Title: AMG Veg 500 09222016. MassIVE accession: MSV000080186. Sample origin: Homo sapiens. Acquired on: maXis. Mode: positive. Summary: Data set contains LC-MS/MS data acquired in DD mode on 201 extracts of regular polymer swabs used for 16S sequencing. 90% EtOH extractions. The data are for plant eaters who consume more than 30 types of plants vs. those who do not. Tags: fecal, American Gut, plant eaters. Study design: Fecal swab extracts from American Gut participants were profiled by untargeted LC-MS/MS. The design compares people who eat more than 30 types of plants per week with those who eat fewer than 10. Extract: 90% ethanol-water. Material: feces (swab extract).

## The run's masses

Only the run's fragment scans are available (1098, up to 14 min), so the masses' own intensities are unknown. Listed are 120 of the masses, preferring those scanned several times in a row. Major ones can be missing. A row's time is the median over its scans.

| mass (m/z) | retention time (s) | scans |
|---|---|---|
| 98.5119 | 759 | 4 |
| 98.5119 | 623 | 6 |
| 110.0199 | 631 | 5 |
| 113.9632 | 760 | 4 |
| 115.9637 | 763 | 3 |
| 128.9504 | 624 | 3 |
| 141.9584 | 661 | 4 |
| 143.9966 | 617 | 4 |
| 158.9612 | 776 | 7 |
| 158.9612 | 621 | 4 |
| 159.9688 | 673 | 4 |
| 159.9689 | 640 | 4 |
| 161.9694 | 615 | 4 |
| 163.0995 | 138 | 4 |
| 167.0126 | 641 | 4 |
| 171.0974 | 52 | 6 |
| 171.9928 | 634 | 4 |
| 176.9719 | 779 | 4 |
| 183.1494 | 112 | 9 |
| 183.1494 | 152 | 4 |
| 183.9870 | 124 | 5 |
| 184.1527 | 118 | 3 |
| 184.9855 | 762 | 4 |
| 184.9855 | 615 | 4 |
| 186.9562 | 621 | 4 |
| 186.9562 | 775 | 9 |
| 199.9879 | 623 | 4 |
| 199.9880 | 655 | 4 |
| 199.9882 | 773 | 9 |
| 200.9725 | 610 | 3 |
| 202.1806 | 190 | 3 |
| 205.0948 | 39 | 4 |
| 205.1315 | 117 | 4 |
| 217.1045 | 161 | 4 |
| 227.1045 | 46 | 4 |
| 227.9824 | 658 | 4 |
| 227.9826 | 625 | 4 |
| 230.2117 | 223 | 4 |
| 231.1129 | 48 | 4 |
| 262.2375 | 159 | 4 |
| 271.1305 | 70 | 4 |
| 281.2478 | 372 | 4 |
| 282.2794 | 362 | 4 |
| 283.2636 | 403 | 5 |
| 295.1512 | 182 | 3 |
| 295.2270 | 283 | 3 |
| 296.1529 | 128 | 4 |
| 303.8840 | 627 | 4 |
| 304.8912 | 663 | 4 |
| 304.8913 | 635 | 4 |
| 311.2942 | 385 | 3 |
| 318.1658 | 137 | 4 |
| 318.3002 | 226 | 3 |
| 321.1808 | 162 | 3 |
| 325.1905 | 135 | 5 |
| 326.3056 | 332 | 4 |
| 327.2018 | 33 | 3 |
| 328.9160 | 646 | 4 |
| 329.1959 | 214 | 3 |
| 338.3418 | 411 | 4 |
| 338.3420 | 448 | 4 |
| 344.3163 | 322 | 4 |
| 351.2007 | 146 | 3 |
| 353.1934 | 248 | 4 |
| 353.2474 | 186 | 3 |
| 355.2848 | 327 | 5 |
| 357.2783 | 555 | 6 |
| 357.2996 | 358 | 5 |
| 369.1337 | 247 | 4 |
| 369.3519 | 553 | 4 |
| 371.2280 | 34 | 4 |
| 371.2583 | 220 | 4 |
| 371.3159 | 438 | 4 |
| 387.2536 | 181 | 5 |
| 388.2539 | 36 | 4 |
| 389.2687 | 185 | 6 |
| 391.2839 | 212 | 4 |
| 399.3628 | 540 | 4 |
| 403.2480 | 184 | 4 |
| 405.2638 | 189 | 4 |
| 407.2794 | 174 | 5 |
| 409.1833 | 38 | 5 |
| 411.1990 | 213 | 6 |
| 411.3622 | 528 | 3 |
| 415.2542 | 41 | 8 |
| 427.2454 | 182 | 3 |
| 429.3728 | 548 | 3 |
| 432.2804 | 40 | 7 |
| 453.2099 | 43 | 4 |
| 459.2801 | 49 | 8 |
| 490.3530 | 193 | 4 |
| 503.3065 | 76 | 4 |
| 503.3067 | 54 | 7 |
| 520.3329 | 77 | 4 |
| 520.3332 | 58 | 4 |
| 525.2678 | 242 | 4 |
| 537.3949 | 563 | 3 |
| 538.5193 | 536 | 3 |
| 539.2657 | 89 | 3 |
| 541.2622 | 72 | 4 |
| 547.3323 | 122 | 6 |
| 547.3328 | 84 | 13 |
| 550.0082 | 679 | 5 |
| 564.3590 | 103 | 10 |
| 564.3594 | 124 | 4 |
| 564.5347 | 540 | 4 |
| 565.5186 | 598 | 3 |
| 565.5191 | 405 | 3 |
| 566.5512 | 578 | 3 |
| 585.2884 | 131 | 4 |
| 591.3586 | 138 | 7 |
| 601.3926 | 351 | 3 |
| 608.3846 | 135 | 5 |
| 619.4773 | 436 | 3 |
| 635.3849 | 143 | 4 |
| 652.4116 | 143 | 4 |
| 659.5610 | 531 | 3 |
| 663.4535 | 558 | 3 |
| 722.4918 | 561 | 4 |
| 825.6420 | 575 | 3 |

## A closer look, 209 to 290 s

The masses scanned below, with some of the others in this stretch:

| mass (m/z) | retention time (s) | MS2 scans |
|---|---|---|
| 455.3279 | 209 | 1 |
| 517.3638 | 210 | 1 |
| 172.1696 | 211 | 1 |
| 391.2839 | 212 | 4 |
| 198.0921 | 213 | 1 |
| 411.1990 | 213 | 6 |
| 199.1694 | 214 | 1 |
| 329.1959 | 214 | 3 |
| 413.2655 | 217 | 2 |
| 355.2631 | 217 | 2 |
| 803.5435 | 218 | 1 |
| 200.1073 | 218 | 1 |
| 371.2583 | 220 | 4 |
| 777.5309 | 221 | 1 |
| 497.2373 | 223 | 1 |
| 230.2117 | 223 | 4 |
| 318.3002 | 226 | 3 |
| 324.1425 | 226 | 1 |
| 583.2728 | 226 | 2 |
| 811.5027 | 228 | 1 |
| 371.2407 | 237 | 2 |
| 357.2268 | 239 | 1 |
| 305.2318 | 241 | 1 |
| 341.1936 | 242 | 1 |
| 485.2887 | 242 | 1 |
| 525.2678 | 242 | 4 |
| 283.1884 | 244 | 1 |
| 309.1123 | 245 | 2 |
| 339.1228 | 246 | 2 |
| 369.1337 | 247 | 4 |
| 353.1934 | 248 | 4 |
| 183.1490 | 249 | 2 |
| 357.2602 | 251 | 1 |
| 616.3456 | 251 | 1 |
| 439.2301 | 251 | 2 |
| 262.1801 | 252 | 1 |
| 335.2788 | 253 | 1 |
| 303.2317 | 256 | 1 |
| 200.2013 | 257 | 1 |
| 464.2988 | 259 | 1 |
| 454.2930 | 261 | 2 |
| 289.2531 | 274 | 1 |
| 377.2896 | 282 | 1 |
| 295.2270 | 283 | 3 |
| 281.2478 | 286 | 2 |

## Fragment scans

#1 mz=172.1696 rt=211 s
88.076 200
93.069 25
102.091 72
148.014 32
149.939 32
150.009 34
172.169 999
Likely formula C10H21NO ([M+H]+, ion C10H22NO+). Confidence 0.95.
Peaks: 172.169 C10H22NO+ (precursor); 102.091 C5H12NO+ (C5H10 lost); 88.076 C4H10NO+ (C6H12 lost)
Ranked candidates for C10H21NO [M+H]+: Decanamide, CCCCCCCCCC(N)=O 0.13; N-pentylpentanamide, CCCCCNC(=O)CCCC 0.03; none of these 0.84

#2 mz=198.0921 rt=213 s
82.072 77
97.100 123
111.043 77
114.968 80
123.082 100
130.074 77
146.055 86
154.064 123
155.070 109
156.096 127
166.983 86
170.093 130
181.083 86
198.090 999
Best ion formula, uncertain: C13H12NO+. A better scan would help confirm this.

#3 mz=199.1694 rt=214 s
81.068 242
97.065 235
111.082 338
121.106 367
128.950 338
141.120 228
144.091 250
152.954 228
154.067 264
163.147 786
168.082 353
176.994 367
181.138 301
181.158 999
Likely formula C12H22O2 ([M+H]+, ion C12H23O2+).

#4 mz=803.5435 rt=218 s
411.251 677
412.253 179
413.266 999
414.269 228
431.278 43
The ion is C48H76NaO8+. Confidence 1.00.
Peaks: 413.266 C24H38NaO4+

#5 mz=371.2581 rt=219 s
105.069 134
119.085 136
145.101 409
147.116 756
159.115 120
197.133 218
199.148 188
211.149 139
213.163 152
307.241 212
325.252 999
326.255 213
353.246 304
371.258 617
The ion is C24H35O3+. Confidence 1.00. Class: Steroids and steroid derivatives.
Peaks: 371.258 C24H35O3+ (precursor); 353.246 C24H33O2+ (H2O lost); 325.252 C23H33O+ (CH2O2 lost); 307.241 C23H31+ (CH2O2 + H2O lost); 213.163 C16H21+; 211.149 C16H19+; 199.148 C15H19+; 197.133 C15H17+; 147.116 C11H15+; 145.101 C11H13+; 119.085 C9H11+; 105.069 C8H9+

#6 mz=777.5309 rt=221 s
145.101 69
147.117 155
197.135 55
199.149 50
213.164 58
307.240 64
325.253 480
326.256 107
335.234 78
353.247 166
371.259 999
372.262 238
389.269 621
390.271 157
The ion is C48H73O8+. Confidence 1.00. Class: Steroids and steroid derivatives.
Peaks: 389.269 C24H37O4+; 371.259 C24H35O3+; 353.247 C24H33O2+; 325.253 C23H33O+; 213.164 C16H21+; 147.117 C11H15+; 145.101 C11H13+

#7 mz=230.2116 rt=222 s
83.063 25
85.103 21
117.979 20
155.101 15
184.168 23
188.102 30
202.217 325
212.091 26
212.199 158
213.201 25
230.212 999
The ion is C13H28NO2+. Confidence 0.92.
Peaks: 230.212 C13H28NO2+ (precursor); 202.217 C12H28NO+ (CO lost)

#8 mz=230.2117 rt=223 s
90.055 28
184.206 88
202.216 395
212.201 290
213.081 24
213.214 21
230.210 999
Likely formula C13H27NO2 ([M+H]+, ion C13H28NO2+). Confidence 0.98.
Peaks: 230.210 C13H28NO2+ (precursor); 212.201 C13H26NO+ (H2O lost); 202.216 C12H28NO+ (CO lost); 184.206 C12H26N+ (CH2O2 lost); 90.055 C3H8NO2+

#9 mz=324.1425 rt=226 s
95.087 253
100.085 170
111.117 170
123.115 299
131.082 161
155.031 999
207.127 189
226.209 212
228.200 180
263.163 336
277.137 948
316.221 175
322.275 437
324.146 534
Fragments with one fitting formula: 111.117 C8H15+. No confident formula. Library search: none.

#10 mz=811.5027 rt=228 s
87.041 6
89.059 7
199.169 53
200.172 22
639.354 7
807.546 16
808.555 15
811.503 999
Tentatively CCCCCCCCCC(=O)OCCOCCOCCOCCOCCOCCOCCOCCOCCOCCOCCOCCOCCOCCO (C38H76O16, [M+Na]+). Confidence 0.67.
Peaks: 811.503 C38H76NaO16+ (precursor); 639.354 C28H56NaO14+; 199.169 C12H23O2+; 89.059 C4H9O2+
Ranked candidates for C38H76O16 [M+Na]+: CCCCCCCCCC(=O)OCCOCCOCCOCCOCCOCCOCCOCCOCCOCCOCCOCCOCCOCCO 0.67; none of these 0.33

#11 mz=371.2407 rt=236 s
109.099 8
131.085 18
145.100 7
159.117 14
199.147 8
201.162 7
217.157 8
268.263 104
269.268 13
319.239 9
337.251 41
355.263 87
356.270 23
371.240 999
The ion is C18H36NaO6+. Another ion of the same compound would help confirm this.

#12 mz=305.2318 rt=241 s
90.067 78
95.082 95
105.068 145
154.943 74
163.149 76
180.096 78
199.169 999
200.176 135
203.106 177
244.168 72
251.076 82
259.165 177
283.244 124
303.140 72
Best ion formula, uncertain: C16H33O5+. Confidence 0.61.
Peaks: 199.169 C12H23O2+; 163.149 C12H19+
Ranked candidates for C16H32O5 [M+H]+: 2-[2-(2-hydroxyethoxy)ethoxy]ethyl decanoate, CCCCCCCCCC(=O)OCCOCCOCCO 0.39; none of these 0.61

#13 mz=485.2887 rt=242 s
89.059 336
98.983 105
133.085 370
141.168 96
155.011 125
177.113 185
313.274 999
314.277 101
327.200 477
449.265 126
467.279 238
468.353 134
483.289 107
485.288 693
Tentatively the lipid LPG 16:0 (C22H45O9P, [M+H]+). Confidence 0.59.
Peaks: 485.288 C22H46O9P+ (precursor); 449.265 C22H42O7P+ (2 H2O lost); 313.274 C19H37O3+; 177.113 C8H17O4+; 155.011 C3H8O5P+; 133.085 C6H13O3+; 98.983 H4O4P+; 89.059 C4H9O2+

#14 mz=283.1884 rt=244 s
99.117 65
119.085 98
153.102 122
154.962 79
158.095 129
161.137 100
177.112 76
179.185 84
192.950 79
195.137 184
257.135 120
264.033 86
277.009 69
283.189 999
Fragments with one fitting formula: 119.085 C9H11+, 99.117 C7H15+. No confident formula. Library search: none.

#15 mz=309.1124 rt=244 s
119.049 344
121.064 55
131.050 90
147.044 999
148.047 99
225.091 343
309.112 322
Neutral formula C19H16O4 ([M+H]+); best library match Bisdemethoxycurcumin, SMILES c1cc(C=CC(=O)CC(=O)C=Cc2ccc(O)cc2)ccc1O. The spectrum does not separate it from 5-hydroxy-1,7-bis(4-hydroxyphenyl)hepta-1,4,6-trien-3-one (O=C(C=Cc1ccc(O)cc1)C=C(O)C=Cc1ccc(O)cc1). Compound class: Diarylheptanoids.
Peaks: 309.112 C19H17O4+ (precursor); 225.091 C15H13O2+ (C4H4O2 lost); 147.044 C9H7O2+; 131.050 C9H7O+; 121.064 C8H9O+; 119.049 C8H7O+

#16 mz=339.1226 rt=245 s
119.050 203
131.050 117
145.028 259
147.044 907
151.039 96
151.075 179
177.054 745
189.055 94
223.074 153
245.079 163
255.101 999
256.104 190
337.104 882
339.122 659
Best structure, with high confidence: Demethoxycurcumin, COc1cc(C=CC(=O)CC(=O)C=Cc2ccc(O)cc2)ccc1O (C20H18O5, [M+H]+). Confidence 0.93. Class: Diarylheptanoids.
Peaks: 339.122 C20H19O5+ (precursor); 255.101 C16H15O3+ (C4H4O2 lost); 189.055 C11H9O3+; 177.054 C10H9O3+ feruloyl acylium; 151.075 C9H11O2+; 151.039 C8H7O3+; 147.044 C9H7O2+ coumaroyl acylium; 145.028 C9H5O2+
Ranked candidates for C20H18O5 [M+H]+: Demethoxycurcumin, COc1cc(C=CC(=O)CC(=O)C=Cc2ccc(O)cc2)ccc1O 0.93; none of these 0.07

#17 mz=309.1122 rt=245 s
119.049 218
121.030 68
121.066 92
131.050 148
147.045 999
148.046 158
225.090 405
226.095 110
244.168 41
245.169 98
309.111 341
Fragments with one fitting formula: 121.066 C8H9O+. No confident formula. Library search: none.

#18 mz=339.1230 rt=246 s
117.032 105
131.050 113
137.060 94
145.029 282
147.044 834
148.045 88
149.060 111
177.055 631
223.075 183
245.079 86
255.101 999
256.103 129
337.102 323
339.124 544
[M+H]+ of Demethoxycurcumin (C20H18O5); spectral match. COc1cc(C=CC(=O)CC(=O)C=Cc2ccc(O)cc2)ccc1O. Class: Phenylpropanoids and polyketides / Diarylheptanoids.
Peaks: 339.124 C20H19O5+ (precursor); 255.101 C16H15O3+ (C4H4O2 lost); 223.075 C15H11O2+; 177.055 C10H9O3+ feruloyl acylium; 149.060 C9H9O2+; 147.044 C9H7O2+ coumaroyl acylium; 145.029 C9H5O2+; 137.060 C8H9O2+; 131.050 C9H7O+

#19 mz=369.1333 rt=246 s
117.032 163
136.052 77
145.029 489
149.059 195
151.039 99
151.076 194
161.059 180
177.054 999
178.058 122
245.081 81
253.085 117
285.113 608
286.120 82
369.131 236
Neutral formula C21H20O6 ([M+H]+); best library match curcumin, SMILES COc1cc(C=CC(=O)CC(=O)C=Cc2ccc(O)c(OC)c2)ccc1O. Could also be COc1cc(C=CC(=O)C=C(O)C=Cc2ccc(O)c(OC)c2)ccc1O.
Peaks: 369.131 C21H21O6+ (precursor); 285.113 C17H17O4+ (C4H4O2 lost); 253.085 C16H13O3+; 245.081 C14H13O4+; 177.054 C10H9O3+; 161.059 C10H9O2+; 151.076 C9H11O2+; 151.039 C8H7O3+; 149.059 C9H9O2+; 145.029 C9H5O2+

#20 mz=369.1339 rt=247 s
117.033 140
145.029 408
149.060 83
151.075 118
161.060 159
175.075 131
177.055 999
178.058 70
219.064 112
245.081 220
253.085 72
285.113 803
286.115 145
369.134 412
C21H20O6, seen as [M+H]+. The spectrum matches curcumin, COc1cc(C=CC(=O)CC(=O)C=Cc2ccc(O)c(OC)c2)ccc1O (MSI level 2). Alternative with the same formula: COc1cc(C=CC(=O)C=C(O)C=Cc2ccc(O)c(OC)c2)ccc1O. Compound class: Diarylheptanoids.
Peaks: 369.134 C21H21O6+ (precursor); 285.113 C17H17O4+ (C4H4O2 lost); 253.085 C16H13O3+; 245.081 C14H13O4+; 219.064 C12H11O4+; 177.055 C10H9O3+; 175.075 C11H11O2+; 161.060 C10H9O2+; 151.075 C9H11O2+; 149.060 C9H9O2+; 145.029 C9H5O2+; 117.033 C8H5O+

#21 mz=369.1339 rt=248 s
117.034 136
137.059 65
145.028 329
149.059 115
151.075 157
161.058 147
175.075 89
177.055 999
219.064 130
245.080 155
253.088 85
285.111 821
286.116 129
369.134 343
Level 2: curcumin | C21H20O6 | [M+H]+ | COc1cc(C=CC(=O)CC(=O)C=Cc2ccc(O)c(OC)c2)ccc1O Could also be COc1cc(C=CC(=O)C=C(O)C=Cc2ccc(O)c(OC)c2)ccc1O.
Peaks: 369.134 C21H21O6+ (precursor); 285.111 C17H17O4+ (C4H4O2 lost); 245.080 C14H13O4+; 177.055 C10H9O3+; 175.075 C11H11O2+; 151.075 C9H11O2+; 149.059 C9H9O2+; 145.028 C9H5O2+; 137.059 C8H9O2+; 117.034 C8H5O+

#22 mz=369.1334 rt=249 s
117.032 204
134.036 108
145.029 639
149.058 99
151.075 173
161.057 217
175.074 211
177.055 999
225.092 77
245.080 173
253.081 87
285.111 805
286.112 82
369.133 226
Level 3: C21H20O6 | [M+H]+ | curcumin or isomer | COc1cc(C=CC(=O)CC(=O)C=Cc2ccc(O)c(OC)c2)ccc1O The spectrum does not separate it from COc1cc(C=CC(=O)C=C(O)C=Cc2ccc(O)c(OC)c2)ccc1O. (Diarylheptanoids).
Peaks: 369.133 C21H21O6+ (precursor); 285.111 C17H17O4+ (C4H4O2 lost); 245.080 C14H13O4+; 225.092 C15H13O2+; 177.055 C10H9O3+; 151.075 C9H11O2+; 145.029 C9H5O2+; 134.036 C8H6O2+•

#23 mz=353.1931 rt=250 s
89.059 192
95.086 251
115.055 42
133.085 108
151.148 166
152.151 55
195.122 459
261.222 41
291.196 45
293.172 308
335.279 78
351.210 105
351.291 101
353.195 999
Likely formula C17H30O6 ([M+Na]+, ion C17H30NaO6+). Confidence 0.95.
Peaks: 353.195 C17H30NaO6+ (precursor); 293.172 C15H26NaO4+ (C2H4O2 lost); 195.122 C8H19O5+; 151.148 C11H19+; 133.085 C6H13O3+; 95.086 C7H11+; 89.059 C4H9O2+
Ranked candidates for C17H30O6 [M+Na]+: CCCCCCCCC(OC(C)=O)C(COC(C)=O)OC(C)=O (in silico) 0.05; 2,2-bis(acetyloxymethyl)nonyl acetate, CCCCCCCC(COC(C)=O)(COC(C)=O)COC(C)=O 0.05; none of these 0.90

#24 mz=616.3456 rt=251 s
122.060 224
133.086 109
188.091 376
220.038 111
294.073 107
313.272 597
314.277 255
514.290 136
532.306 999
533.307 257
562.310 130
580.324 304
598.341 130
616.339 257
Likely formula C27H54NO12P ([M+H]+, ion C27H55NO12P+). Confidence 0.84. Class: Glycerophospholipids.
Peaks: 616.339 C27H55NO12P+ (precursor); 580.324 C27H51NO10P+ (2 H2O lost); 532.306 C26H47NO8P+; 313.272 C19H37O3+; 294.073 C10H17NO7P+; 188.091 C8H14NO4+; 133.086 C6H13O3+; 122.060 C7H8NO+
Ranked candidates for C27H54NO12P [M+H]+: CCCCCCCCCCCCCCCC(=O)OCC(O)COP(=O)(O)OCCNCC1(O)OCC(O)C(O)C1O 0.34; CCCCCCCCCCCCCCCC(=O)OC(CO)COP(=O)(O)OCCNCC1(O)OCC(O)C(O)C1O 0.12; none of these 0.54

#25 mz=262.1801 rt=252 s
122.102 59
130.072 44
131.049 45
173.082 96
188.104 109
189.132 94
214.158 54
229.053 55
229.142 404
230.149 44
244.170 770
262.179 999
The ion is C16H24NO2+. Confidence 0.95.
Peaks: 262.179 C16H24NO2+ (precursor); 244.170 C16H22NO+ (H2O lost); 214.158 C15H20N+ (CH4O2 lost); 131.049 C9H7O+

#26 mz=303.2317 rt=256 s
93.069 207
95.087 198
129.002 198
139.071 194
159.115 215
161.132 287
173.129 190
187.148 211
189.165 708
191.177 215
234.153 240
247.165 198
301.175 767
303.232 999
The ion is C20H31O2+. Some main peaks are unassigned, so the spectrum may be mixed.

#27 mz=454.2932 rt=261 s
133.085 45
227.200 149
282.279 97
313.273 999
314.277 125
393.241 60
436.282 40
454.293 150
lysophosphatidylethanolamine; LPE 16:0; C21H44NO7P; [M+H]+.
Peaks: 454.293 C21H45NO7P+ (precursor); 436.282 C21H43NO6P+ (H2O lost); 393.241 C19H38O6P+ (C2H7NO lost); 313.273 C19H37O3+; 282.279 C18H36NO+; 227.200 C14H27O2+; 133.085 C6H13O3+

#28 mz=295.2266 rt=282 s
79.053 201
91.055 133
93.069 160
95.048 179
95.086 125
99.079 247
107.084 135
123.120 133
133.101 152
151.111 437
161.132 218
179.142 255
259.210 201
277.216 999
The ion is C18H31O3+. Confidence 1.00.
Peaks: 277.216 C18H29O2+ (H2O lost); 179.142 C12H19O+; 161.132 C12H17+; 151.111 C10H15O+; 133.101 C10H13+; 95.086 C7H11+; 95.048 C6H7O+; 93.069 C7H9+

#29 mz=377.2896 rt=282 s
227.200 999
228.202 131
Ranked ion formulas (unconfirmed): C20H41O6+, score 0.21. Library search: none.

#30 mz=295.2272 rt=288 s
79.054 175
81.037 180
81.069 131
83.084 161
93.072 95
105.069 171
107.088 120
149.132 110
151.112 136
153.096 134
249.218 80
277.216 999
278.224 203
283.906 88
The ion is C18H31O3+. Confidence 1.00.
Peaks: 278.224 C18H30O2+•; 277.216 C18H29O2+ (H2O lost); 151.112 C10H15O+; 149.132 C11H17+; 105.069 C8H9+; 79.054 C6H7+

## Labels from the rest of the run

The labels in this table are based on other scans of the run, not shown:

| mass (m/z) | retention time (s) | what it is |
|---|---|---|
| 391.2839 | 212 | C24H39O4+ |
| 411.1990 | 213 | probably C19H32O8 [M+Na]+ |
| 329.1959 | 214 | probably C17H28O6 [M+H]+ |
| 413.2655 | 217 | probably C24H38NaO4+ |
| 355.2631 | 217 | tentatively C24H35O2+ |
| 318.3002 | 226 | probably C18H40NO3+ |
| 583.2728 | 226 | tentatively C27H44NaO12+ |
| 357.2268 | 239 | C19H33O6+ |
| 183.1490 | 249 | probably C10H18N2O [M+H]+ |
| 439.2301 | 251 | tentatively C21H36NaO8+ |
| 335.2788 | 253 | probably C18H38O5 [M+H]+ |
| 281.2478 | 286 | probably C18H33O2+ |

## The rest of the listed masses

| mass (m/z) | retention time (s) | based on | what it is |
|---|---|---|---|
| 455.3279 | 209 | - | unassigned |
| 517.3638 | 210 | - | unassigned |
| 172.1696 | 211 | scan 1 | probably C10H21NO [M+H]+ |
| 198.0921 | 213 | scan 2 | tentatively C13H12NO+ |
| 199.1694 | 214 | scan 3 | probably C12H22O2 [M+H]+ |
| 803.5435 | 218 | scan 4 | C48H76NaO8+ |
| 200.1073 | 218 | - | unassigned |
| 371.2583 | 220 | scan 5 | C24H35O3+ |
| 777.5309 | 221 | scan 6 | C48H73O8+ |
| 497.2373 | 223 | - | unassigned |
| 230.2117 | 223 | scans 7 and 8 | probably C13H27NO2 [M+H]+ |
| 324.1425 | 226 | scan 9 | unassigned |
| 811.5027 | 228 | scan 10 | tentatively CCCCCCCCCC(=O)OCCOCCOCCOCCOCCOCCOCCOCCOCCOCCOCCOCCOCCOCCO, C38H76O16 [M+Na]+, usually a lab contaminant |
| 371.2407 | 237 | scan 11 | probably C18H36NaO6+ |
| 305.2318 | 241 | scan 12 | tentatively C16H33O5+ |
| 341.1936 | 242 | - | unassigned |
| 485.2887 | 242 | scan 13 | tentatively LPG 16:0, C22H45O9P [M+H]+ |
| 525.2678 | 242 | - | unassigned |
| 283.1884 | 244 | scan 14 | unassigned |
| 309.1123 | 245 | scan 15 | putatively Bisdemethoxycurcumin or an isomer, C19H16O4 [M+H]+ |
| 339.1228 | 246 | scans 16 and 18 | Demethoxycurcumin, C20H18O5 [M+H]+ |
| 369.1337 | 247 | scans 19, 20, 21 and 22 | putatively curcumin or an isomer, C21H20O6 [M+H]+ |
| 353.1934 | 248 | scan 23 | probably C17H30O6 [M+Na]+ |
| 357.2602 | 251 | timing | probably [M+Na]+ of the molecule that gives 335.2788 (C18H38O5) |
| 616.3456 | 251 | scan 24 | probably C27H54NO12P [M+H]+ |
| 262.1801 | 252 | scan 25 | C16H24NO2+ |
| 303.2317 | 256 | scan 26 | probably C20H31O2+ (the spectrum may be mixed) |
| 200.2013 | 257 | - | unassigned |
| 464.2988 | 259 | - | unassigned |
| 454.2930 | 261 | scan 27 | LPE 16:0, C21H44NO7P [M+H]+ |
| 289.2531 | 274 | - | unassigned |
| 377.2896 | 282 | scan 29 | unassigned |
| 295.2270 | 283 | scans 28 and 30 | C18H31O3+ |

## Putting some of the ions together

- At 253 s, 2 masses probably come from one molecule, C18H38O5: 335.2788 [M+H]+ and 357.2602 [M+Na]+.